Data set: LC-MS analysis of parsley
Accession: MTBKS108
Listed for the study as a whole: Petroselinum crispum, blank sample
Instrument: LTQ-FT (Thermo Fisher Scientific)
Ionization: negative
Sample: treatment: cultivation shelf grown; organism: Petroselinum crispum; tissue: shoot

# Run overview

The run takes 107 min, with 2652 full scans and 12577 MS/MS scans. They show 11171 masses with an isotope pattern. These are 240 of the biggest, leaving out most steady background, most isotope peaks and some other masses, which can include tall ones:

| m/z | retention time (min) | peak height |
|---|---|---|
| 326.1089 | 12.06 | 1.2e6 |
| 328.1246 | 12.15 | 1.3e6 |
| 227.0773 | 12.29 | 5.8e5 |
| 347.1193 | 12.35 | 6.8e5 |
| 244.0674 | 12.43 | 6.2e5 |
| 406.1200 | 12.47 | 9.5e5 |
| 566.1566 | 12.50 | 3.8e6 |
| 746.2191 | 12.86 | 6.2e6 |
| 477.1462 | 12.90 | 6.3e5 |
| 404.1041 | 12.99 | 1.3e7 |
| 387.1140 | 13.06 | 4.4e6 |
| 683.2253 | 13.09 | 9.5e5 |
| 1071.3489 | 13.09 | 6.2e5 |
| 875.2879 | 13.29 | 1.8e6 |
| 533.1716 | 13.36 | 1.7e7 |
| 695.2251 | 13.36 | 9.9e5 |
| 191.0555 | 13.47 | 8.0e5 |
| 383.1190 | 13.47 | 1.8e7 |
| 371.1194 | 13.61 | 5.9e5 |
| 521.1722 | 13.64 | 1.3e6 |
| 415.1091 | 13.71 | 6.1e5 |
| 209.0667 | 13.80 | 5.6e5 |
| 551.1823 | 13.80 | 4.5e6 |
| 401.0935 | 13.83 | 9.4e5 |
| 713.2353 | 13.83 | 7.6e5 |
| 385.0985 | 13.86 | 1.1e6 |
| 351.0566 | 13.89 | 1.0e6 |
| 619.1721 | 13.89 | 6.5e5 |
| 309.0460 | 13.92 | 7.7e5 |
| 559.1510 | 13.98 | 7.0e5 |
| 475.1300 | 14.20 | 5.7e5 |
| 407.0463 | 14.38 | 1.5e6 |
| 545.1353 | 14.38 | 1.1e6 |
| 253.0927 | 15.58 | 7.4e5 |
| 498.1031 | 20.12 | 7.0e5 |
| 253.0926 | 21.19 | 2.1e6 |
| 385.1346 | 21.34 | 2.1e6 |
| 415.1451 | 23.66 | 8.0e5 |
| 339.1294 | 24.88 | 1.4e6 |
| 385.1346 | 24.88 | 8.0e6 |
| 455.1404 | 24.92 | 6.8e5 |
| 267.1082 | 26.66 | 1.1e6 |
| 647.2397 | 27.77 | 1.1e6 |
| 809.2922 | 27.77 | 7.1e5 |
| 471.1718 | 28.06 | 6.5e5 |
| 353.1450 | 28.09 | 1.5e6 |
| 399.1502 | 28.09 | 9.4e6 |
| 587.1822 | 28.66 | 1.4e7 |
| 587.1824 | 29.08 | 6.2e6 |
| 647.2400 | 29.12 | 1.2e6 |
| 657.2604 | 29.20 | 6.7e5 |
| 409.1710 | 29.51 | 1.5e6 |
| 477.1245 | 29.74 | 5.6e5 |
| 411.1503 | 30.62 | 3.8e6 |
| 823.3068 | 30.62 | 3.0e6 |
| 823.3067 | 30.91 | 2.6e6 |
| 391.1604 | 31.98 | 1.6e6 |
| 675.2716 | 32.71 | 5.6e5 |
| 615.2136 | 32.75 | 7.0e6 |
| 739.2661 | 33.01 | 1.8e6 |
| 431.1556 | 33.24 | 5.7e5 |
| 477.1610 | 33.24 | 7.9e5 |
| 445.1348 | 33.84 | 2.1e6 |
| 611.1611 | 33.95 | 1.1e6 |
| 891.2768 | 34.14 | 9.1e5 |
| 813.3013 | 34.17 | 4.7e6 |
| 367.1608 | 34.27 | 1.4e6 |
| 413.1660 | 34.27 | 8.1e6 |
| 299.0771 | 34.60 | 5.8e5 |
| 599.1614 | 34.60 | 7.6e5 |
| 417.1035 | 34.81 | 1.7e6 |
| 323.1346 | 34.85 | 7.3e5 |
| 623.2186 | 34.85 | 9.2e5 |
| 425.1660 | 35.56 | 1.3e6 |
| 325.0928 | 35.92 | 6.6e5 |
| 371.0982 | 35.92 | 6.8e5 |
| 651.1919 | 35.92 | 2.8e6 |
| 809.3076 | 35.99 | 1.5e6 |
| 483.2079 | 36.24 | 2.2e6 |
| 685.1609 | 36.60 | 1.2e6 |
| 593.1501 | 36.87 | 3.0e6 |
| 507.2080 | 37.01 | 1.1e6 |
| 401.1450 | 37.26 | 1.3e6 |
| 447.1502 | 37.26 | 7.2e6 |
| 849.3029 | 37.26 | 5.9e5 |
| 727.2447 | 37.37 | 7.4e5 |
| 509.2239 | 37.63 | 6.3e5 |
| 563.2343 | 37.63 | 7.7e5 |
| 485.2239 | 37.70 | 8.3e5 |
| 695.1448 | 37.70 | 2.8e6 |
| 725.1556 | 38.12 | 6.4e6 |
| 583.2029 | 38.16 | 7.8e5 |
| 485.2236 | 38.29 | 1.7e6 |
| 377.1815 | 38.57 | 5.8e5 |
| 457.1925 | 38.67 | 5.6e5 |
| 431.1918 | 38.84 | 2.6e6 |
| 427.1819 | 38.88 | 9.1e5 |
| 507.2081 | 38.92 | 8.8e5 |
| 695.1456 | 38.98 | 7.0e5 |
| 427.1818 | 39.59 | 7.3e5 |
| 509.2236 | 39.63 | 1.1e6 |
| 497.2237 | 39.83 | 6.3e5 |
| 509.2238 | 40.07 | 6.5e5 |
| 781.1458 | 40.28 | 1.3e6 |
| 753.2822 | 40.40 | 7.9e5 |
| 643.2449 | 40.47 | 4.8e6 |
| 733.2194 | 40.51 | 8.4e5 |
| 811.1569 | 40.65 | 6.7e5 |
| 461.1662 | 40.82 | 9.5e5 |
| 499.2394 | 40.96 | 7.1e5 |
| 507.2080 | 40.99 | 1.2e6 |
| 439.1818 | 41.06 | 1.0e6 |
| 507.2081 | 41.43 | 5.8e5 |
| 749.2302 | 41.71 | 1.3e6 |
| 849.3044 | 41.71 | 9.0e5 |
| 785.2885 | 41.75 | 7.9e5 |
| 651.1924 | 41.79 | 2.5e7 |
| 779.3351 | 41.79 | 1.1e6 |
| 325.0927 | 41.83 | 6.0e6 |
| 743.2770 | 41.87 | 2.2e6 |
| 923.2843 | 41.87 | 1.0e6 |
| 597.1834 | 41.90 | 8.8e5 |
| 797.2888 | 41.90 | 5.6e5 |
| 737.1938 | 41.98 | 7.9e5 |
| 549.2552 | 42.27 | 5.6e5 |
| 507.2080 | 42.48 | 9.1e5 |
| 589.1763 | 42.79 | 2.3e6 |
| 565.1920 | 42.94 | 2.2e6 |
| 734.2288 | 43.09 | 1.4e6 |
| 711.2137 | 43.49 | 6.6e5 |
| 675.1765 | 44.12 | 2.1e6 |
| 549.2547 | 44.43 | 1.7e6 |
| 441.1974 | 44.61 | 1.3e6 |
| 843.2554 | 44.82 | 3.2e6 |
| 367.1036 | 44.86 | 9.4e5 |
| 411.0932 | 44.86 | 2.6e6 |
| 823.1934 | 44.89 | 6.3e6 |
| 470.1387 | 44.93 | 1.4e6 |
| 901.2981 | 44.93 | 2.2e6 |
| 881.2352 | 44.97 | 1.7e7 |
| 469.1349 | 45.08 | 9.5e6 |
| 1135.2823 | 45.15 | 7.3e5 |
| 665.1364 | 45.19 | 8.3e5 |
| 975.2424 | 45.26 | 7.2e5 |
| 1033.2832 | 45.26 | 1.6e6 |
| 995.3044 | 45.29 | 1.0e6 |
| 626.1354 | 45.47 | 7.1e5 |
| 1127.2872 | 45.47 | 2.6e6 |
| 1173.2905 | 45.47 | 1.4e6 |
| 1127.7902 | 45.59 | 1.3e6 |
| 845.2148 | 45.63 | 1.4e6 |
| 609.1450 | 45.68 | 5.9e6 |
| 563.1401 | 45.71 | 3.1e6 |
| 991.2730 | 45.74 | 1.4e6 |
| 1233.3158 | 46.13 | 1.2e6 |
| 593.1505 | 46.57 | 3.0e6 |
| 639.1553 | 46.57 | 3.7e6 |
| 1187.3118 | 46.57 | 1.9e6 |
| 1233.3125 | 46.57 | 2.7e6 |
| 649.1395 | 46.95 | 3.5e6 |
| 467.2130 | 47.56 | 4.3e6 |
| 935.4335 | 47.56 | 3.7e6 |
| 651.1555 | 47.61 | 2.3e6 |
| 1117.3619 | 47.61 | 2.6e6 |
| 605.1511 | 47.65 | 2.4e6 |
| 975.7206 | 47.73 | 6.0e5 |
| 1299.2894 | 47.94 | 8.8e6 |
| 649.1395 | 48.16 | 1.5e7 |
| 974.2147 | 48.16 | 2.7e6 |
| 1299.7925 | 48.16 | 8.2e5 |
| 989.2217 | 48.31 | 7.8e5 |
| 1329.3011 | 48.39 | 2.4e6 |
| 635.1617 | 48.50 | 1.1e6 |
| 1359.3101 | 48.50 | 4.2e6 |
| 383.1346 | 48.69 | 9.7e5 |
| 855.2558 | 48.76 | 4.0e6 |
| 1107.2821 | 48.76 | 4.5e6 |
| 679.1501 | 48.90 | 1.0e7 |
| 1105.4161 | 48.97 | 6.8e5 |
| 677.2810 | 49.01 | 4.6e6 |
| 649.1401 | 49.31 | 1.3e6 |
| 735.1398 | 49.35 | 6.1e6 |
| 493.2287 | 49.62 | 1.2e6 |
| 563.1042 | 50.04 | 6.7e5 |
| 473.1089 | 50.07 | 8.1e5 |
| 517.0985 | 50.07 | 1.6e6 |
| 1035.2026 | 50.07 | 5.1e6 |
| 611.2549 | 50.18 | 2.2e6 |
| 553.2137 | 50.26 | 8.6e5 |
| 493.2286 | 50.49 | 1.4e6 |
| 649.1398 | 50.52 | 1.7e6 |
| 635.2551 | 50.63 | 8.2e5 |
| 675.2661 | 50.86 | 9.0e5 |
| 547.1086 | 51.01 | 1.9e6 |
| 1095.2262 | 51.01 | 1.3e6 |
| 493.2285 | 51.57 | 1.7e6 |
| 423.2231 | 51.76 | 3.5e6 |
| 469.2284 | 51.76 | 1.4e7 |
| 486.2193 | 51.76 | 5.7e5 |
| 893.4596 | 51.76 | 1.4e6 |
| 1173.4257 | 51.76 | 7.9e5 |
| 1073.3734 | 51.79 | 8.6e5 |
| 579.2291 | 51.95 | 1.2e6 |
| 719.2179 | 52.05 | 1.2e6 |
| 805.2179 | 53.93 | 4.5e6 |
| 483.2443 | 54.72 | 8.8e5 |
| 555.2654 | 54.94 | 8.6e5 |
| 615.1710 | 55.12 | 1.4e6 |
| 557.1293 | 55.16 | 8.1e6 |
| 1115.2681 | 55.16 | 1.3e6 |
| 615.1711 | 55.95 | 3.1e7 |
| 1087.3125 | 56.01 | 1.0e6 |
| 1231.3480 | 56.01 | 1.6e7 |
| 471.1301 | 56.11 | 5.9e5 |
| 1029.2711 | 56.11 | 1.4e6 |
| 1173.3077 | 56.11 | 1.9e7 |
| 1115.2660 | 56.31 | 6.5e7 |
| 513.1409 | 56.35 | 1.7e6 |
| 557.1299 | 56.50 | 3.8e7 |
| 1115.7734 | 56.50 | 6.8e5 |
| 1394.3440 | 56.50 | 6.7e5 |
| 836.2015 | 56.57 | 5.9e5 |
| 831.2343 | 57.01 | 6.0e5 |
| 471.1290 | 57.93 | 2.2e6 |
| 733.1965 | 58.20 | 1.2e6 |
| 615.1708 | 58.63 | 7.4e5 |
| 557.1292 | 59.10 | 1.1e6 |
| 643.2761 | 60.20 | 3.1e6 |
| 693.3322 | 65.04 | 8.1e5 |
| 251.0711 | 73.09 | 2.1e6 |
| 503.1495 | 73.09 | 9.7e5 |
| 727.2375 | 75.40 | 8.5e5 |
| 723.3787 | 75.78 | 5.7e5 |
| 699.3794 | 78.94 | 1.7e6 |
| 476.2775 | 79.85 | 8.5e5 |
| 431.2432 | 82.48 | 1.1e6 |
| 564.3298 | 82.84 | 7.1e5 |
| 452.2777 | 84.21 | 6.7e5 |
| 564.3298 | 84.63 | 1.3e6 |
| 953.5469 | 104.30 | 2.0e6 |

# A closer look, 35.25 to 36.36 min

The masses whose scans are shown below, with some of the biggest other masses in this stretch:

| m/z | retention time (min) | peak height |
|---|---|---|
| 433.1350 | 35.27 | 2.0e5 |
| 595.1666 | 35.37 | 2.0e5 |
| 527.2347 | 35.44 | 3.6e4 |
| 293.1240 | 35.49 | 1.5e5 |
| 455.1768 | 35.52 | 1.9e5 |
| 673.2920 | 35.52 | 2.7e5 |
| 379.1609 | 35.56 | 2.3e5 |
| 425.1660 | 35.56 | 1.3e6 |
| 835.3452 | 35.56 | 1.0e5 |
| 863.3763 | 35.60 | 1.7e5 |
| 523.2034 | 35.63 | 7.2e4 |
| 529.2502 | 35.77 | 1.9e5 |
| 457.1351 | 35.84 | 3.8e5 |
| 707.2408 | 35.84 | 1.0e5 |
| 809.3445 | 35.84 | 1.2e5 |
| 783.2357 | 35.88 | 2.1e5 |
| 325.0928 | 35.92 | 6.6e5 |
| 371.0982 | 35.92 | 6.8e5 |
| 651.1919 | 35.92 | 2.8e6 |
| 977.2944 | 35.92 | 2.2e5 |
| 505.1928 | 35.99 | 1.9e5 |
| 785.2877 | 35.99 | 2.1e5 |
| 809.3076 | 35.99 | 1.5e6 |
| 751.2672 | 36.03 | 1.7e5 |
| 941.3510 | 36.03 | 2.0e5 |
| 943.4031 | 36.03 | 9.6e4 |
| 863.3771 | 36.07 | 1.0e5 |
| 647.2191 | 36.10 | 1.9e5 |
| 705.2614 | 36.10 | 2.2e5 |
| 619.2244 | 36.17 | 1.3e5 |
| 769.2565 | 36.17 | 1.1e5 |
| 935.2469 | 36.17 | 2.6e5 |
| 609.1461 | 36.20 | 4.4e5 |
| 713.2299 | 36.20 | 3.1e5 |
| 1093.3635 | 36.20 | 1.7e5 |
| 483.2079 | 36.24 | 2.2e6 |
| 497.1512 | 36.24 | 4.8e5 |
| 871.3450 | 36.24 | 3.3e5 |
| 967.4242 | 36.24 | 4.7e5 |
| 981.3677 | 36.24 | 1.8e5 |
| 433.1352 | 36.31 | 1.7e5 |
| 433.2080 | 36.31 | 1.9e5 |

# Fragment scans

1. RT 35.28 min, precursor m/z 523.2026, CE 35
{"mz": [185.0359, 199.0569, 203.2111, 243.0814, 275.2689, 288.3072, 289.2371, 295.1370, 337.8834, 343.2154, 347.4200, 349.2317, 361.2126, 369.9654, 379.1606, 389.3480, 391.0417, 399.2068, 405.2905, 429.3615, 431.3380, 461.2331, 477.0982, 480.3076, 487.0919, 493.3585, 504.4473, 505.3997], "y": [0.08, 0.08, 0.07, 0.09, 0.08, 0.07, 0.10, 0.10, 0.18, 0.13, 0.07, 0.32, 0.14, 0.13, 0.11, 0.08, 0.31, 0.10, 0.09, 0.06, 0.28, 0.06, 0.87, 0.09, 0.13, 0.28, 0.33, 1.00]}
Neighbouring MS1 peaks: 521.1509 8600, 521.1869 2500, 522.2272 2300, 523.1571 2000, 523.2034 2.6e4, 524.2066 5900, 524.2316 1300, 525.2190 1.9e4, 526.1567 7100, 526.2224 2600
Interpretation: Ion formula probably C22H35O14-. Much of the strong signal is not assigned to this ion.

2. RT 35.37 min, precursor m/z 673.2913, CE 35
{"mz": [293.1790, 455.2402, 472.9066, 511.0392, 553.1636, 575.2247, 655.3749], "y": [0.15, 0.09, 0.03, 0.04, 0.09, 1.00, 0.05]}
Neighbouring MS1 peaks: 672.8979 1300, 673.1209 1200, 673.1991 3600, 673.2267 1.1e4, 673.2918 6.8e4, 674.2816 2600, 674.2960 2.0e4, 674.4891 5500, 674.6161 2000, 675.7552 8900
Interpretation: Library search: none. Tentative formulas, best first: C41H41N2O7-, score 0.37.

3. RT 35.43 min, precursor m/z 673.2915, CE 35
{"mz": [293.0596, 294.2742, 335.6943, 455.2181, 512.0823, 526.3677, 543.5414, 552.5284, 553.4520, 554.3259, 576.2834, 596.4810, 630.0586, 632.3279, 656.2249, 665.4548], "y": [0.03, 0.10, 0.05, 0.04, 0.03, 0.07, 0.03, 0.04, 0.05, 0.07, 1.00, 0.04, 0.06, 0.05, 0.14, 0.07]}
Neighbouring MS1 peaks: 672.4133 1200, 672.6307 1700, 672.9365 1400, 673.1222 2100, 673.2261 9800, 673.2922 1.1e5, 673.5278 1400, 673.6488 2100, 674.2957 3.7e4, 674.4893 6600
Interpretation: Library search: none. Tentative formulas, best first: C39H43F2N2O4S-, score 0.12.

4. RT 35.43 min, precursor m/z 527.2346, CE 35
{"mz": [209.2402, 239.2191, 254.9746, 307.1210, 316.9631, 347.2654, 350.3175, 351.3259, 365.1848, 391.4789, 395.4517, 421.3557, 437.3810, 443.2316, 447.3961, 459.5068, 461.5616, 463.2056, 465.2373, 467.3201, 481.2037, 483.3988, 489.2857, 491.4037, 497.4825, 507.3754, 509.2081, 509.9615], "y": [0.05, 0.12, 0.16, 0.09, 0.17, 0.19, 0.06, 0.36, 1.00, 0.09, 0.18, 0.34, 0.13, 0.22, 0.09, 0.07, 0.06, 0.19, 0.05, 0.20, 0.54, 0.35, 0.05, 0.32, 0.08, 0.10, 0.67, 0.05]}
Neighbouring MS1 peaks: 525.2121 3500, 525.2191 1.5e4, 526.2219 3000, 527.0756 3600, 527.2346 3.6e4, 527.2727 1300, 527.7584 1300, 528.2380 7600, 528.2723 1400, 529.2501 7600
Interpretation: Ion formula probably C22H39O14-. Much of the strong signal is not assigned to this ion.

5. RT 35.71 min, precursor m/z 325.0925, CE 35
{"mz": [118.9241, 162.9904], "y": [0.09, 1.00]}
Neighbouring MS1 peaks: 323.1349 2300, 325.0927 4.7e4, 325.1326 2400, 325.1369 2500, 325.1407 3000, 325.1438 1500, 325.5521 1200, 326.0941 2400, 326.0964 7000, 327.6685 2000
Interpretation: Ion formula probably C15H17O8-. This scan alone may not settle the call. Much of the strong signal is not assigned to this ion.

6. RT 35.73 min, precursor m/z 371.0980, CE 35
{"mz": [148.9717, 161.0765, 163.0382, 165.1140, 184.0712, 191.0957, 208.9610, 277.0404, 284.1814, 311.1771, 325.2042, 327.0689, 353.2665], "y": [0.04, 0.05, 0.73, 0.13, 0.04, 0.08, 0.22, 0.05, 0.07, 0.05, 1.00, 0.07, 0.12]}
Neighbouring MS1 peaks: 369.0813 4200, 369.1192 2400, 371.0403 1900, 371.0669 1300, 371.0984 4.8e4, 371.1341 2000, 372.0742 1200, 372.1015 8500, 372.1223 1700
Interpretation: Ion formula probably C16H19O10-. Much of the strong signal is not assigned to this ion.

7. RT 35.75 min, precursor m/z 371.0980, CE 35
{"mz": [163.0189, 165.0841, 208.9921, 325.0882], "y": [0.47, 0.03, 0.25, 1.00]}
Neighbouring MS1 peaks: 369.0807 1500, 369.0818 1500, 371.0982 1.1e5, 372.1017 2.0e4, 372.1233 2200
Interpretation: Ion formula probably C16H19O10-. This ion alone may not settle the call.

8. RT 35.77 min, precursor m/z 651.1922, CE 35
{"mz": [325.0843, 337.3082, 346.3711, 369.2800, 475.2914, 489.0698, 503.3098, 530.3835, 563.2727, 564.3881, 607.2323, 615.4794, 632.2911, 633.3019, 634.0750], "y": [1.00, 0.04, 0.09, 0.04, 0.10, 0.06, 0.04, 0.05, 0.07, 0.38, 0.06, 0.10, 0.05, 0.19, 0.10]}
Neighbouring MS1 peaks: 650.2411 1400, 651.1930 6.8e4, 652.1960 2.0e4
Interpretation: Ion formula probably C30H35O16-. This scan alone may not settle the call.

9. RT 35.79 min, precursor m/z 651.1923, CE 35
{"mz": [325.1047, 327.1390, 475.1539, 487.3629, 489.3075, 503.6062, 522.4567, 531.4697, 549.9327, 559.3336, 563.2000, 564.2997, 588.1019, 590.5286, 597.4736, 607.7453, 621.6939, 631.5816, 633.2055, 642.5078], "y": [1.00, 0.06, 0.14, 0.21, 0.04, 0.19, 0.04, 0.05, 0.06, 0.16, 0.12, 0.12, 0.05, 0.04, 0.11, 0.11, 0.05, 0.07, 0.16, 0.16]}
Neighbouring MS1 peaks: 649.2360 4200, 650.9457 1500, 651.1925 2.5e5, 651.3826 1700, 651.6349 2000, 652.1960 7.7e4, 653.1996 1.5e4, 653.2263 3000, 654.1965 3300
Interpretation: Ion formula probably C30H35O16-. Much of the strong signal is not assigned to this ion.

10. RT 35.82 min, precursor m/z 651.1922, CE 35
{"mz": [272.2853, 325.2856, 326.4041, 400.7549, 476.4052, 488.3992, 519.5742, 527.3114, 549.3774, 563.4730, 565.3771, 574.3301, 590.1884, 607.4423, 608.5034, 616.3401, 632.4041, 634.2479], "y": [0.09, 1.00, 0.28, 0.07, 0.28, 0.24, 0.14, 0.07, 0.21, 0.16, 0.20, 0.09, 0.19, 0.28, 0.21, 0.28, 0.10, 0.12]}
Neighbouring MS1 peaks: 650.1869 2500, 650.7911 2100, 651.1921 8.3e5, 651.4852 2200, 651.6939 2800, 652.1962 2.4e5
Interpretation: Ion formula probably C30H35O16-. This scan alone may not settle the call. Much of the strong signal is not assigned to this ion.

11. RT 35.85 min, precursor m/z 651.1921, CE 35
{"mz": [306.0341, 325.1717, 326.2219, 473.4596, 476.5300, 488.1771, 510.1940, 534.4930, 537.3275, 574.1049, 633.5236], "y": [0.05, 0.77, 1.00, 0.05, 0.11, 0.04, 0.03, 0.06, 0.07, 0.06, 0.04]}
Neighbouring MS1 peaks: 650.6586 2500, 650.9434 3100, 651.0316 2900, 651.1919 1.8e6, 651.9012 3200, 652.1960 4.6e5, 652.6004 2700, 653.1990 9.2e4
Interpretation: Ion formula probably C30H35O16-. This scan alone may not settle the call. Much of the strong signal is not assigned to this ion.

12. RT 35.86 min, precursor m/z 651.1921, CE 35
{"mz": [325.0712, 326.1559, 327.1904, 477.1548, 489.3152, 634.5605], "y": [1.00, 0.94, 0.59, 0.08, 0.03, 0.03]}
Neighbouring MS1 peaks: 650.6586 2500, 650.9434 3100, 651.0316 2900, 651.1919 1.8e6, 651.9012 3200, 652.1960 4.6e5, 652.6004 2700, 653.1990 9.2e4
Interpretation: Ion formula probably C30H35O16-. This scan alone may not settle the call.

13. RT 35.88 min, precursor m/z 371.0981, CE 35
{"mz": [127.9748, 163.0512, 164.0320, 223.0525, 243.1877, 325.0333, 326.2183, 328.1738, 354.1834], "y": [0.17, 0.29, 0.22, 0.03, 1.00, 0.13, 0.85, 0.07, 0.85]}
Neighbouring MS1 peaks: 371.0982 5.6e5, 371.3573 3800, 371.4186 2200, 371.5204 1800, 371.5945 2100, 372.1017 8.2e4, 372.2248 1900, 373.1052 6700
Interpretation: Ion formula probably C16H19O10-. This ion alone may not settle the call. Much of the strong signal is not assigned to this ion.

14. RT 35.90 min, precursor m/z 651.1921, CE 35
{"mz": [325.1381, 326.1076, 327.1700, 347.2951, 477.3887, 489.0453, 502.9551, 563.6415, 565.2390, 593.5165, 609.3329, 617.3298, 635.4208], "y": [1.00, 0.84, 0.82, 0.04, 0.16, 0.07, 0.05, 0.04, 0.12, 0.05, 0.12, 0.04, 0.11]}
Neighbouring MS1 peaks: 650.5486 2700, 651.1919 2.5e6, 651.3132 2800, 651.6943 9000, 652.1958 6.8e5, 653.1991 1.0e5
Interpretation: Ion formula probably C30H35O16-. This scan alone may not settle the call. Much of the strong signal is not assigned to this ion.

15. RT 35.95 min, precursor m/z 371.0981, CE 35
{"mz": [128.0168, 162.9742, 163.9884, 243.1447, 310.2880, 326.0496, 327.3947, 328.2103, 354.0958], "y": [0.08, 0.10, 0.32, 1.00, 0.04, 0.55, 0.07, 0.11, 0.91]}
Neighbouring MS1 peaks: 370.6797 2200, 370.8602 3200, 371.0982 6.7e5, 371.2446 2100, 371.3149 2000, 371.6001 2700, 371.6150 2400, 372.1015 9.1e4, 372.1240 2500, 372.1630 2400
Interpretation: Ion formula probably C16H19O10-. This ion alone may not settle the call. Much of the strong signal is not assigned to this ion.

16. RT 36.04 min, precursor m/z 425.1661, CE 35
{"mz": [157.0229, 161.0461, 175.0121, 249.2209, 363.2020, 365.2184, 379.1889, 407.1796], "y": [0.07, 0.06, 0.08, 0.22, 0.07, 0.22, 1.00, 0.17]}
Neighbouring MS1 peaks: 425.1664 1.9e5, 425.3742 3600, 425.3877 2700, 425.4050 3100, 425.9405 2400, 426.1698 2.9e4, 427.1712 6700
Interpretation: Ion formula probably C17H29O12-. This scan alone may not settle the call. Much of the strong signal is not assigned to this ion.

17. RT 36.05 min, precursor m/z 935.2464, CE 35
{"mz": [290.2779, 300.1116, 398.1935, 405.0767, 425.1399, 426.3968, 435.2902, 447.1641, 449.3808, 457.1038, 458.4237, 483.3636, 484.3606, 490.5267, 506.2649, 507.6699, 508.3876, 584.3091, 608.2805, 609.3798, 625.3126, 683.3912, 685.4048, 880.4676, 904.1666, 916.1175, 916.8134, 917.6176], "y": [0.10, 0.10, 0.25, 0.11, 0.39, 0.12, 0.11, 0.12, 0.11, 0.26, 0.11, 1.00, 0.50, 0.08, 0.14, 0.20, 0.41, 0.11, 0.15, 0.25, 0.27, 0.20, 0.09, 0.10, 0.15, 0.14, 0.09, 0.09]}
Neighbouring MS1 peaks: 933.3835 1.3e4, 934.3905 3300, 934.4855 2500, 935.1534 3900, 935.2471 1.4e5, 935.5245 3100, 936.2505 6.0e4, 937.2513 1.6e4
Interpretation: Ion formula probably C42H47O24-.

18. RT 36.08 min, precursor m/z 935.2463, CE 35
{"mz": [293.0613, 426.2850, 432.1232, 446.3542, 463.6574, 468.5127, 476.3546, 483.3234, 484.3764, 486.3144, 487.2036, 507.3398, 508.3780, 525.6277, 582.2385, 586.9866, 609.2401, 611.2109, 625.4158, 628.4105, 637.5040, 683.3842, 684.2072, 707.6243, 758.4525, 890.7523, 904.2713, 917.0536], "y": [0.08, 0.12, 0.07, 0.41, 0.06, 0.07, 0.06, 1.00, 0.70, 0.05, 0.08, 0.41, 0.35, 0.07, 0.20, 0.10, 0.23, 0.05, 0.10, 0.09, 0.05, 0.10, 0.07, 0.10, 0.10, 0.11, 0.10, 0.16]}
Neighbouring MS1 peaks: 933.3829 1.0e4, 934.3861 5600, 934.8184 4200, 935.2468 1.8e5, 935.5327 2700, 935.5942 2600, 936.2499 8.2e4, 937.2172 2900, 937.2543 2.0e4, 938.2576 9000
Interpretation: Ion formula probably C42H47O24-. This scan alone may not settle the call.

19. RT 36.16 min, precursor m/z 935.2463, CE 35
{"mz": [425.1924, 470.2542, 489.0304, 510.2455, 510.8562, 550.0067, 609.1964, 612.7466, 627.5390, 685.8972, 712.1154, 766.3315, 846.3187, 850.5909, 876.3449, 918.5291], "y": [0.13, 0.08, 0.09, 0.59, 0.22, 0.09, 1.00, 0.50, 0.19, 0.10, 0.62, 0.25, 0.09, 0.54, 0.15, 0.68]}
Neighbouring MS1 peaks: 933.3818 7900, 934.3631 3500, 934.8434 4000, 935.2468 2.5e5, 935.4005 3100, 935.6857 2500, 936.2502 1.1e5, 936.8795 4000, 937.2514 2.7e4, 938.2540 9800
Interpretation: Ion formula probably C42H47O24-. Much of the strong signal is not assigned to this ion.

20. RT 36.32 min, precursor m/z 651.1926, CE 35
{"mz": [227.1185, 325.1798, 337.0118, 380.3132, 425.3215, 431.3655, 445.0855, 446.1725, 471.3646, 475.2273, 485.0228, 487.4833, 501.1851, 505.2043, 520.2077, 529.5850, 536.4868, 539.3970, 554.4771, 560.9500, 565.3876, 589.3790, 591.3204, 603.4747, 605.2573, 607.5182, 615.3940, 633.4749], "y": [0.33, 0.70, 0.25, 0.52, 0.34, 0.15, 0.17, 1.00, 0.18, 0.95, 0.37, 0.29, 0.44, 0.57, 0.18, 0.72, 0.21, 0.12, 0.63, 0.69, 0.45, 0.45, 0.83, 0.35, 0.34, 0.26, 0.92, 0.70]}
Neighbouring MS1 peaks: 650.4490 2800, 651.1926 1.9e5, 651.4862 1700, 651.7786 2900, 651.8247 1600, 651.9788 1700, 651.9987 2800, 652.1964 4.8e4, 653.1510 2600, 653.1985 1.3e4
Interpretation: Ion formula probably C30H35O16-. Much of the strong signal is not assigned to this ion.

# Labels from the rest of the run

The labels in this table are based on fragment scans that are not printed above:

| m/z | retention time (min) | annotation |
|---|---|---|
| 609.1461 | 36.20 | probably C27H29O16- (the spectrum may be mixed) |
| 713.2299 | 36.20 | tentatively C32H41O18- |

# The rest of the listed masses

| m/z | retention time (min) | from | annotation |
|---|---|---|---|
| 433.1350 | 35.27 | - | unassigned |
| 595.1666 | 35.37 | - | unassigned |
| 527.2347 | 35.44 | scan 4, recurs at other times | tentatively C22H39O14- (the spectrum may be mixed) (perhaps background, or a peak's tail) |
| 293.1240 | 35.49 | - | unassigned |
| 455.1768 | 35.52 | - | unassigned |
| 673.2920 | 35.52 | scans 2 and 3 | unassigned |
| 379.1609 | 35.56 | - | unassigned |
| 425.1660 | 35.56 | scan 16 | tentatively C17H29O12- (the spectrum may be mixed) |
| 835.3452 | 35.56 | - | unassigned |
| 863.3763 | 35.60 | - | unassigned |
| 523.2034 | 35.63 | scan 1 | tentatively C22H35O14- (the spectrum may be mixed) |
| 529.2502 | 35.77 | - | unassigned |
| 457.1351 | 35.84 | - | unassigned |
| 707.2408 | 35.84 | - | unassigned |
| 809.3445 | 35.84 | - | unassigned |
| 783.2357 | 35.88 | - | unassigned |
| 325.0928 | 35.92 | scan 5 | tentatively C15H17O8- (the spectrum may be mixed) |
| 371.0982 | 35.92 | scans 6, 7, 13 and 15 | tentatively C16H19O10- (the spectrum may be mixed) |
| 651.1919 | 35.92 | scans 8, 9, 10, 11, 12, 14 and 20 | tentatively C30H35O16- |
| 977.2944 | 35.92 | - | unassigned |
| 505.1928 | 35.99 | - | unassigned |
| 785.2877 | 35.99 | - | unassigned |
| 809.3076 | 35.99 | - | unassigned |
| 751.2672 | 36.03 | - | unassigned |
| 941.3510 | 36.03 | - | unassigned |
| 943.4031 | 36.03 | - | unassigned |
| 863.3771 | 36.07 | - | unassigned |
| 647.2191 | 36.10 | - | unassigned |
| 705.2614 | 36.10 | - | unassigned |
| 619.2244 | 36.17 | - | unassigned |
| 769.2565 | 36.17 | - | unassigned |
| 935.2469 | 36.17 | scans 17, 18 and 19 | tentatively C42H47O24- |
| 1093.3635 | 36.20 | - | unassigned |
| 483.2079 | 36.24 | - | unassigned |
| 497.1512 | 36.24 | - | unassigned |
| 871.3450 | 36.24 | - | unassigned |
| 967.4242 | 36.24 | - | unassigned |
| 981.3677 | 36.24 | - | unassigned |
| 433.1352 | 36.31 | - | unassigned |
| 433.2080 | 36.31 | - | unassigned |